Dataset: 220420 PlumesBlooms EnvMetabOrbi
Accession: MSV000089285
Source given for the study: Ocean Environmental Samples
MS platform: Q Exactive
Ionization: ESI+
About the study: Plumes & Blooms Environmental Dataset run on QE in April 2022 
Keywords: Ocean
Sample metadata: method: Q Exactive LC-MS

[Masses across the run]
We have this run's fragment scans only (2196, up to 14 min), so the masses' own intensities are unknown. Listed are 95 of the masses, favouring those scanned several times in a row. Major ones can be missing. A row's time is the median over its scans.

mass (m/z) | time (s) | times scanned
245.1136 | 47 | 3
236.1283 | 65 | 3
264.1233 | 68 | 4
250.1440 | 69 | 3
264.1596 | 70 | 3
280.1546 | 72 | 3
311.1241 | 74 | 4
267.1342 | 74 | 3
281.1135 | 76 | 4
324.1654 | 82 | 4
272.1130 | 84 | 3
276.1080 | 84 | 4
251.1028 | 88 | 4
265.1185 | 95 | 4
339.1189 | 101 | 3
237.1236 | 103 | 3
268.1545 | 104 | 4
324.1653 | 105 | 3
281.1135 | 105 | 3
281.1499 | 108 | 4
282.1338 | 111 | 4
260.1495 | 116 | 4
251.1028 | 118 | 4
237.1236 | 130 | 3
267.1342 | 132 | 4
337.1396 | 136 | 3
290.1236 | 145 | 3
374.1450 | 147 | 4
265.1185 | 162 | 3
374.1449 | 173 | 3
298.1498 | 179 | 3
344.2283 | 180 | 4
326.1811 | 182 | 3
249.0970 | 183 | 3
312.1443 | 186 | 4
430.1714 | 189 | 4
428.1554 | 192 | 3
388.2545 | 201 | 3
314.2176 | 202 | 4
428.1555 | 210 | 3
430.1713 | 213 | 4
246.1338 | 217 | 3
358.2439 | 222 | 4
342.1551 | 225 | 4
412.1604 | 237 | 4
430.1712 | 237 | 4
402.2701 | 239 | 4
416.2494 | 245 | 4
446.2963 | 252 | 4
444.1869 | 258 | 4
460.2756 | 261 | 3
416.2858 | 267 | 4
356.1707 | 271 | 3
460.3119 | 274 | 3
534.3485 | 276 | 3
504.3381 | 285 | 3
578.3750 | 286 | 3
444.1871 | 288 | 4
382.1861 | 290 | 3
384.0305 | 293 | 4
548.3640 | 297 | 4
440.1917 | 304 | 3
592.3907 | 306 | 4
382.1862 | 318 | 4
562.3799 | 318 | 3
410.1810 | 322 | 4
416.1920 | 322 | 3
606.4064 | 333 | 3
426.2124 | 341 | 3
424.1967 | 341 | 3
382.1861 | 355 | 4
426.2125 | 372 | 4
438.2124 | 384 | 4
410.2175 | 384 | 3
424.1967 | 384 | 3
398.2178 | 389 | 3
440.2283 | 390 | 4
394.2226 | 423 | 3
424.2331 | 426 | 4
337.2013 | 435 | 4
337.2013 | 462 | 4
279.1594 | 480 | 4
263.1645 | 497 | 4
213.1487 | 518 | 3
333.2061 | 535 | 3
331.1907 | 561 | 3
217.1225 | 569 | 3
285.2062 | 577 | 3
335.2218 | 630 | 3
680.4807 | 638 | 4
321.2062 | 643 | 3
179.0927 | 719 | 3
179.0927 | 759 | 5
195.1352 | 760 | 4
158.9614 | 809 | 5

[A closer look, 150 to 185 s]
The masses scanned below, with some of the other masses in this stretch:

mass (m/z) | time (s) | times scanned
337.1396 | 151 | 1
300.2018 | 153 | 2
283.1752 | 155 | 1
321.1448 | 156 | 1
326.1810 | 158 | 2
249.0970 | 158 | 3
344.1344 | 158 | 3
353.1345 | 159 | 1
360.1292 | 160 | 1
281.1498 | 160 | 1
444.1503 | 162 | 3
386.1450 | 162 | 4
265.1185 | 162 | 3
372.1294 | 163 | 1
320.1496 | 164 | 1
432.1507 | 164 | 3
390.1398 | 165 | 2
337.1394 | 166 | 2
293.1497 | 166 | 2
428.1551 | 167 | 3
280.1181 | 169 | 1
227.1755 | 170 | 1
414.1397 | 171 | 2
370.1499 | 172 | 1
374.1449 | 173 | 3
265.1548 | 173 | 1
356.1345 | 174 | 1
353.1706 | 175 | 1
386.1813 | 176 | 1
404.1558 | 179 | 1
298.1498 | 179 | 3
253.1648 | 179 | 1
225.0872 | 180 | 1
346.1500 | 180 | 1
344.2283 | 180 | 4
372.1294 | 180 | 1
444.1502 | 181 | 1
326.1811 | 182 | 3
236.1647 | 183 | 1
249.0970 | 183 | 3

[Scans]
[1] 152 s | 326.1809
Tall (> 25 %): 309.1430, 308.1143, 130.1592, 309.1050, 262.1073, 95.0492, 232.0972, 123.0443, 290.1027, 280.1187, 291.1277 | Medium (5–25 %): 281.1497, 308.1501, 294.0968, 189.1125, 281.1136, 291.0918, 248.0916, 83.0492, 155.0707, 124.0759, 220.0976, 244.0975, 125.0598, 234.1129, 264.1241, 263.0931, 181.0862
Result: Tentative composition C13H28NO8+. The call may need more than this one scan.

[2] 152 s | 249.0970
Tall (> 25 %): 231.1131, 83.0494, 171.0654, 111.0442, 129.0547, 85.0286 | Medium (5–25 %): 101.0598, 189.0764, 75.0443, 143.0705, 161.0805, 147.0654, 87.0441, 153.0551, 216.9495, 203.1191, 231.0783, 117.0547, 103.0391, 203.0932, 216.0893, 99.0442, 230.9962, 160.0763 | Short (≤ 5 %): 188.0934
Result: Ion C10H17O7+, likely [M+H]+ of C10H16O7; structure open.
Peak assignments: 75.0443: C3H7O2+; 83.0494: C5H7O+; 85.0286: C4H5O2+; 87.0441: C4H7O2+; 99.0442: C5H7O2+; 101.0598: C5H9O2+; 103.0391: C4H7O3+; 111.0442: C6H7O2+; 117.0547: C5H9O3+; 129.0547: C6H9O3+; 143.0705: C7H11O3+; 147.0654: C6H11O4+; 153.0551: C8H9O3+; 161.0805: C7H13O4+ (loss of C3H4O3); 171.0654: C8H11O4+ (loss of C2H6O3); 189.0764: C8H13O5+ (loss of C2H4O2)

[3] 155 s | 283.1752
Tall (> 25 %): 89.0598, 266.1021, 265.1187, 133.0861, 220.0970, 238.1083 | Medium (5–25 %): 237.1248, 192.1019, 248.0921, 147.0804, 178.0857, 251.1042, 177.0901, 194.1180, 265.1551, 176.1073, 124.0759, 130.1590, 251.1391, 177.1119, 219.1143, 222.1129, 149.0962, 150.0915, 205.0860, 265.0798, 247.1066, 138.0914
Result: Fragments with one fitting formula: 150.0915 C9H12NO+, 138.0914 C8H12NO+, 133.0861 C6H13O3+, 130.1590 C8H20N+, 124.0759 C7H10NO+, 89.0598 C4H9O2+.

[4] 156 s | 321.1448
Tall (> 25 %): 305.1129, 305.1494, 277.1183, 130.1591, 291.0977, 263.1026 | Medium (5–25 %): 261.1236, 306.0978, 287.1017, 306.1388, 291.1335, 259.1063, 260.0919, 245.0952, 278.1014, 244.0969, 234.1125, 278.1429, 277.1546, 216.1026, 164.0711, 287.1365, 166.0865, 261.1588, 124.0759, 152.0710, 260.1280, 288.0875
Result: The ion is C16H21N2O5+. A better scan would help confirm this.
Peak assignments: 124.0759: C7H10NO+; 152.0710: C8H10NO2+; 164.0711: C9H10NO2+; 166.0865: C9H12NO2+; 216.1026: C13H14NO2+; 234.1125: C13H16NO3+ (loss of C3H5NO2); 244.0969: C14H14NO3+ (loss of C2H7NO2); 260.0919: C14H14NO4+ (loss of C2H7NO); 260.1280: C15H18NO3+ (loss of CH3NO2); 261.1236: C14H17N2O3+ (loss of C2H4O2); 263.1026: C13H15N2O4+ (loss of C3H6O); 277.1183: C14H17N2O4+ (loss of C2H4O); 277.1546: C15H21N2O3+ (loss of CO2); 291.0977: C14H15N2O5+ (loss of C2H6); 291.1335: C15H19N2O4+ (loss of CH2O); 305.1129: C15H17N2O5+ (loss of CH4)

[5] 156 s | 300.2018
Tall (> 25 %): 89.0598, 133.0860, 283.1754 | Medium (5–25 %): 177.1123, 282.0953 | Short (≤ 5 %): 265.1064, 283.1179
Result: [M+NH4]+ of C12H26O7: Hexaethylene glycol, OCCOCCOCCOCCOCCOCCO. Class: Organooxygen compounds.
Peak assignments: 89.0598: C4H9O2+; 133.0860: C6H13O3+; 283.1754: C12H27O7+ (loss of NH3)
Structure candidates for C12H26O7 [M+NH4]+, most likely first: Hexaethylene glycol, OCCOCCOCCOCCOCCOCCO, p=94%; not listed, p=6%

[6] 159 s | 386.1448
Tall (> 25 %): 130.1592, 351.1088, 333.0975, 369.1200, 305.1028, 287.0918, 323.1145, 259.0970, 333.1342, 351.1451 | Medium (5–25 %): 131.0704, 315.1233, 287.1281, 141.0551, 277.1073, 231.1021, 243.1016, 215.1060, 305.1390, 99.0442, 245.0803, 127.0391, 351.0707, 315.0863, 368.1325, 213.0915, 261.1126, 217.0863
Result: Ion C17H24NO9+, likely [M+NH4]+ of C17H20O9; structure open.
Peak assignments: 99.0442: C5H7O2+; 127.0391: C6H7O3+; 131.0704: C6H11O3+; 141.0551: C7H9O3+; 213.0915: C14H13O2+; 215.1060: C14H15O2+; 217.0863: C13H13O3+; 231.1021: C14H15O3+; 243.1016: C15H15O3+; 245.0803: C14H13O4+; 259.0970: C15H15O4+; 261.1126: C15H17O4+; 277.1073: C15H17O5+; 287.0918: C16H15O5+; 305.1028: C16H17O6+; 315.0863: C17H15O6+; 333.0975: C17H17O7+ (loss of 2 H2O + NH3); 351.1088: C17H19O8+ (loss of H2O + NH3)

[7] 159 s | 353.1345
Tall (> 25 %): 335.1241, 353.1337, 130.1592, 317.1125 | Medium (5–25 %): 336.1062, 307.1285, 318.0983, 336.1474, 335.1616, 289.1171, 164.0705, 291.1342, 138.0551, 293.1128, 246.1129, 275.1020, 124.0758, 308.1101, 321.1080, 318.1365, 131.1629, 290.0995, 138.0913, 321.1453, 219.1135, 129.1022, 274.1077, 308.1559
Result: Tentative composition C16H21N2O7+.
Peak assignments: 124.0758: C7H10NO+; 129.1022: C6H13N2O+; 138.0551: C7H8NO2+; 138.0913: C8H12NO+; 164.0705: C9H10NO2+; 219.1135: C12H15N2O2+; 246.1129: C14H16NO3+; 274.1077: C15H16NO4+ (loss of CH5NO3); 291.1342: C15H19N2O4+ (loss of CH2O3); 293.1128: C14H17N2O5+ (loss of C2H4O2); 307.1285: C15H19N2O5+ (loss of CH2O2); 318.0983: C16H16NO6+ (loss of H2O + NH3); 321.1080: C15H17N2O6+ (loss of CH4O); 335.1241: C16H19N2O6+ (loss of H2O); 353.1337: precursor

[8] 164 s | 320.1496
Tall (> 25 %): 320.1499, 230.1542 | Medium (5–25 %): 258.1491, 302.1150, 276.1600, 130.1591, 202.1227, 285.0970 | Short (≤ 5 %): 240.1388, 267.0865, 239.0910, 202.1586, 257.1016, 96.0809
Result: Ion C17H22NO5+, likely [M+H]+ of C17H21NO5; structure open.
Peak assignments: 96.0809: C6H10N+; 202.1227: C13H16NO+; 202.1586: C14H20N+; 230.1542: C15H20NO+ (loss of C2H2O4); 239.0910: C12H15O5+ (loss of C5H7N); 240.1388: C16H18NO+ (loss of CH4O4); 258.1491: C16H20NO2+ (loss of CH2O3); 276.1600: C16H22NO3+ (loss of CO2); 302.1150: C17H18O5+•; 320.1499: precursor

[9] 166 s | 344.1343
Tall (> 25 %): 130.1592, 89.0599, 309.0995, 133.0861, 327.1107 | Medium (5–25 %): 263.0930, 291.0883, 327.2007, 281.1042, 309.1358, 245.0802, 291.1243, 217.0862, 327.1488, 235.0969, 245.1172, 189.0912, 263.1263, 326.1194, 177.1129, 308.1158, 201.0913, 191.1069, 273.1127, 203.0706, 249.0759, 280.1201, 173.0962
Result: Ion C15H22NO8+, likely [M+NH4]+ of C15H18O8; structure open.

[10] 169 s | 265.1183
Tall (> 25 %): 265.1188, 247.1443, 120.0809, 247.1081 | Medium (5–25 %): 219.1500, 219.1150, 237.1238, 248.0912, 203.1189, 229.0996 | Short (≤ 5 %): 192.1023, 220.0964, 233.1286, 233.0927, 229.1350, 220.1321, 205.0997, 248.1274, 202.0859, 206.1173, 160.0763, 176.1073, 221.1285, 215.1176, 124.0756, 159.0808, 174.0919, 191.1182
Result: The ion is C13H17N2O4+.
Peak assignments: 120.0809: C8H10N+; 124.0756: C7H10NO+; 159.0808: C11H11O+; 160.0763: C10H10NO+; 174.0919: C11H12NO+ (loss of C2H5NO3); 176.1073: C11H14NO+ (loss of C2H3NO3); 191.1182: C11H15N2O+ (loss of C2H2O3); 192.1023: C11H14NO2+ (loss of C2H3NO2); 202.0859: C12H12NO2+ (loss of CH5NO2); 203.1189: C12H15N2O+ (loss of CH2O3); 206.1173: C12H16NO2+ (loss of CHNO2); 220.0964: C12H14NO3+ (loss of CH3NO); 221.1285: C12H17N2O2+ (loss of CO2); 233.0927: C12H13N2O3+ (loss of CH4O); 237.1238: C12H17N2O3+ (loss of CO); 247.1081: C13H15N2O3+ (loss of H2O); 248.0912: C13H14NO4+ (loss of NH3); 265.1188: precursor

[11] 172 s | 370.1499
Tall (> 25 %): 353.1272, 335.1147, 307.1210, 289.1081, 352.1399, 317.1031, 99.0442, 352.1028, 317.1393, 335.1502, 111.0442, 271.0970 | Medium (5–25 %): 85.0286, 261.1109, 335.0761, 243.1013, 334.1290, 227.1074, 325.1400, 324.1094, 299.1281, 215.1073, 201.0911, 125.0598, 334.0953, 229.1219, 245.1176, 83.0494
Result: The ion is C17H24NO8+.
Peak assignments: 83.0494: C5H7O+; 85.0286: C4H5O2+; 99.0442: C5H7O2+; 111.0442: C6H7O2+; 125.0598: C7H9O2+; 201.0911: C13H13O2+; 215.1073: C14H15O2+; 227.1074: C15H15O2+; 229.1219: C15H17O2+; 243.1013: C15H15O3+; 245.1176: C15H17O3+; 271.0970: C16H15O4+; 289.1081: C16H17O5+; 317.1031: C17H17O6+ (loss of 2 H2O + NH3); 334.1290: C17H20NO6+ (loss of 2 H2O); 352.1399: C17H22NO7+ (loss of H2O)

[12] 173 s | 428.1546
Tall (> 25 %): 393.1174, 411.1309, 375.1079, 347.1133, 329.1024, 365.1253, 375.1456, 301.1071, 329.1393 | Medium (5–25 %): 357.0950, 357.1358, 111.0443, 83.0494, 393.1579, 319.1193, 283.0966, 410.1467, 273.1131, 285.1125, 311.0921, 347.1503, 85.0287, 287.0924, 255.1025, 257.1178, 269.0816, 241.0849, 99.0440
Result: Ion C19H26NO10+, likely [M+NH4]+ of C19H22O10; structure open.
Peak assignments: 83.0494: C5H7O+; 85.0287: C4H5O2+; 99.0440: C5H7O2+; 111.0443: C6H7O2+; 255.1025: C16H15O3+; 257.1178: C16H17O3+; 269.0816: C16H13O4+; 273.1131: C16H17O4+; 283.0966: C17H15O4+; 285.1125: C17H17O4+; 287.0924: C16H15O5+; 301.1071: C17H17O5+; 311.0921: C18H15O5+; 329.1024: C18H17O6+; 347.1133: C18H19O7+; 375.1079: C19H19O8+ (loss of 2 H2O + NH3); 393.1174: C19H21O9+ (loss of H2O + NH3)

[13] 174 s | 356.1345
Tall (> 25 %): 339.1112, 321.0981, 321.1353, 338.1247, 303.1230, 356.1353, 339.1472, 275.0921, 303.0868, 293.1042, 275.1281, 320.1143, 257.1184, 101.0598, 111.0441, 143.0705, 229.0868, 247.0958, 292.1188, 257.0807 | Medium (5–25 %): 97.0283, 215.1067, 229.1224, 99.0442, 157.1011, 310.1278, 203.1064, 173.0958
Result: Tentative composition C16H22NO8+.
Peak assignments: 97.0283: C5H5O2+; 99.0442: C5H7O2+; 101.0598: C5H9O2+; 111.0441: C6H7O2+; 143.0705: C7H11O3+; 157.1011: C12H13+; 173.0958: C12H13O+; 203.1064: C13H15O2+; 215.1067: C14H15O2+; 229.0868: C14H13O3+; 229.1224: C15H17O2+; 247.0958: C14H15O4+; 257.0807: C15H13O4+; 275.0921: C15H15O5+; 292.1188: C15H18NO5+ (loss of CH2O2 + H2O); 303.0868: C16H15O6+ (loss of 2 H2O + NH3); 321.0981: C16H17O7+ (loss of H2O + NH3); 338.1247: C16H20NO7+ (loss of H2O); 356.1353: precursor

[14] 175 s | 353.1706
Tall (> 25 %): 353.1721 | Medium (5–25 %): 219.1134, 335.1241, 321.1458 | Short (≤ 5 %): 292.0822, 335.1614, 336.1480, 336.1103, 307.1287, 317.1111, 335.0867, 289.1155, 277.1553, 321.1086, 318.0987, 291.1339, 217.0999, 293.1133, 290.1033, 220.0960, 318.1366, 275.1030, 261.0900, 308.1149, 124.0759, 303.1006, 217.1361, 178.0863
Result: Neutral losses: H2O to 335.1614, C2H6O to 307.1287. Fragments with one fitting formula: 124.0759 C7H10NO+.

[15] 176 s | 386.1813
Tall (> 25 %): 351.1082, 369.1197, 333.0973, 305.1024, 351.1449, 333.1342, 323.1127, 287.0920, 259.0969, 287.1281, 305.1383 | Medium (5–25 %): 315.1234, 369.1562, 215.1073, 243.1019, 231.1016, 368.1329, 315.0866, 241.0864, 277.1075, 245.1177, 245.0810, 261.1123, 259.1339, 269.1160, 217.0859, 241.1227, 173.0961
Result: Ion C18H28NO8+, likely [M+NH4]+ of C18H24O8; structure open.
Peak assignments: 173.0961: C12H13O+; 241.0864: C15H13O3+; 241.1227: C16H17O2+; 243.1019: C15H15O3+; 245.1177: C15H17O3+; 259.0969: C15H15O4+; 259.1339: C16H19O3+; 261.1123: C15H17O4+; 277.1075: C15H17O5+; 287.0920: C16H15O5+; 287.1281: C17H19O4+; 305.1024: C16H17O6+; 305.1383: C17H21O5+; 315.1234: C18H19O5+; 323.1127: C16H19O7+; 333.1342: C18H21O6+ (loss of 2 H2O + NH3); 351.1449: C18H23O7+ (loss of H2O + NH3)

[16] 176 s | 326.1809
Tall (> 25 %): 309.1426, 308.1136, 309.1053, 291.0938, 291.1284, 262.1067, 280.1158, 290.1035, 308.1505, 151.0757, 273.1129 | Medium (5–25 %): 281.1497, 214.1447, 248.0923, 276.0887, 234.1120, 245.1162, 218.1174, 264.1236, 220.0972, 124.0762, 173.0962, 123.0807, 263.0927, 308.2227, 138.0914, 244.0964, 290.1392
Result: Tentative composition C13H28NO8+. The call may need more than this one scan.

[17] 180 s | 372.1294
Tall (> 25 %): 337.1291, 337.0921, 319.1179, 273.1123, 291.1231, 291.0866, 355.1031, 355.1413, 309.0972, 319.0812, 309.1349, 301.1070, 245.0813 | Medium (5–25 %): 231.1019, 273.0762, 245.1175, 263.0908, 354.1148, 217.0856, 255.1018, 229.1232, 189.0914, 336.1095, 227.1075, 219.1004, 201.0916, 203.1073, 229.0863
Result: The ion is C16H22NO9+.
Peak assignments: 189.0914: C12H13O2+; 201.0916: C13H13O2+; 203.1073: C13H15O2+; 217.0856: C13H13O3+; 227.1075: C15H15O2+; 229.0863: C14H13O3+; 229.1232: C15H17O2+; 231.1019: C14H15O3+; 245.0813: C14H13O4+; 245.1175: C15H17O3+; 263.0908: C14H15O5+; 273.0762: C15H13O5+; 291.0866: C15H15O6+; 309.0972: C15H17O7+ (loss of CH5NO2); 319.0812: C16H15O7+ (loss of 2 H2O + NH3); 337.0921: C16H17O8+ (loss of H2O + NH3); 355.1031: C16H19O9+ (loss of NH3)

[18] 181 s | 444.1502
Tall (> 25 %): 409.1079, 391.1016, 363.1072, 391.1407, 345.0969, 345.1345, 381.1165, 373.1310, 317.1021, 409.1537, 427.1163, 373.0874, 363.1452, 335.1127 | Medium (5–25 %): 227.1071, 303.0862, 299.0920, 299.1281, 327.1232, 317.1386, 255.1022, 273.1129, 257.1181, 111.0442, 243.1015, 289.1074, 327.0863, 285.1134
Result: Ion C19H26NO11+, likely [M+NH4]+ of C19H22O11; structure open.
Peak assignments: 111.0442: C6H7O2+; 227.1071: C15H15O2+; 243.1015: C15H15O3+; 255.1022: C16H15O3+; 257.1181: C16H17O3+; 273.1129: C16H17O4+; 285.1134: C17H17O4+; 289.1074: C16H17O5+; 299.0920: C17H15O5+; 299.1281: C18H19O4+; 303.0862: C16H15O6+; 317.1021: C17H17O6+; 317.1386: C18H21O5+; 327.0863: C18H15O6+; 335.1127: C17H19O7+; 345.0969: C18H17O7+; 363.1072: C18H19O8+; 391.1016: C19H19O9+ (loss of 2 H2O + NH3)

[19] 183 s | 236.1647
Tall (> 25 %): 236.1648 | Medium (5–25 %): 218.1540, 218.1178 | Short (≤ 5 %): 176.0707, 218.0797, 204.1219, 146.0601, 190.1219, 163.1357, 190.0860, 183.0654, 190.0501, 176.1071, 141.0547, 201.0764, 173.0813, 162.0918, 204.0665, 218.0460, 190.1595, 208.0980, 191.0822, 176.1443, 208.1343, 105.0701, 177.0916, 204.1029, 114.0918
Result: The ion is C14H22NO2+.

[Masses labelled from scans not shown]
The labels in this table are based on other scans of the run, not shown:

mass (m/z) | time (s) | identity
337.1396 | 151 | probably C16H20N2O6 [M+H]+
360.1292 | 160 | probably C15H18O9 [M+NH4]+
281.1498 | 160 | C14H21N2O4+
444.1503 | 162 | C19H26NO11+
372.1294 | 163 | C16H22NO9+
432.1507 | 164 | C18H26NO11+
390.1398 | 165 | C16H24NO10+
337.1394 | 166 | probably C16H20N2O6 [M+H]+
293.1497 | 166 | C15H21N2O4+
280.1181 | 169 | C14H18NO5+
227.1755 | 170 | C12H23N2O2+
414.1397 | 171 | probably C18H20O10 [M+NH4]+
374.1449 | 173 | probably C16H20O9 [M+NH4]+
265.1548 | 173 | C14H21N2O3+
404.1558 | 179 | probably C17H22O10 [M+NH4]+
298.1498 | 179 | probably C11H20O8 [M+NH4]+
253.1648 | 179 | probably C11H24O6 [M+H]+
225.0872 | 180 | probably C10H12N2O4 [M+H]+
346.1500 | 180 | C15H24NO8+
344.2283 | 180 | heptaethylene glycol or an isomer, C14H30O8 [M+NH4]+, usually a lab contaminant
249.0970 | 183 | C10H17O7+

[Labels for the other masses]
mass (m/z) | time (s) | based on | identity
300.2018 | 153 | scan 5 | Hexaethylene glycol, C12H26O7 [M+NH4]+, usually a lab contaminant
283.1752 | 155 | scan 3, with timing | probably [M+H]+ of the molecule that gives 300.2018 (Hexaethylene glycol), usually a lab contaminant
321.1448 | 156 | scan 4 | probably C16H21N2O5+
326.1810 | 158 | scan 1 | tentatively C13H28NO8+
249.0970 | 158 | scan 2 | probably C10H16O7 [M+H]+
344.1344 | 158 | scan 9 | probably C15H18O8 [M+NH4]+
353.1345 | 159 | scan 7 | tentatively C16H21N2O7+
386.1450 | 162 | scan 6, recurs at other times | probably C17H20O9 [M+NH4]+ (perhaps background, or a peak's tail)
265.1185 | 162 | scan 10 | C13H17N2O4+
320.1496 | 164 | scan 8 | probably C17H21NO5 [M+H]+
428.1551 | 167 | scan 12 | probably C19H22O10 [M+NH4]+
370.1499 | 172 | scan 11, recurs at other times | C17H24NO8+ (perhaps background, or a peak's tail)
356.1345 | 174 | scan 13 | tentatively C16H22NO8+
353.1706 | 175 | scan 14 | unknown
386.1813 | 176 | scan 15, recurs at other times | probably C18H24O8 [M+NH4]+ (perhaps background, or a peak's tail)
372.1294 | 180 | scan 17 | C16H22NO9+
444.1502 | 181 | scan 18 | probably C19H22O11 [M+NH4]+
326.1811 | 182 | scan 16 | tentatively C13H28NO8+
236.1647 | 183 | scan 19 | probably C14H22NO2+

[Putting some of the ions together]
- At 153 s, 2 masses probably come from one molecule, Hexaethylene glycol (C12H26O7), usually a lab contaminant: 300.2018 [M+NH4]+ and 283.1752 [M+H]+.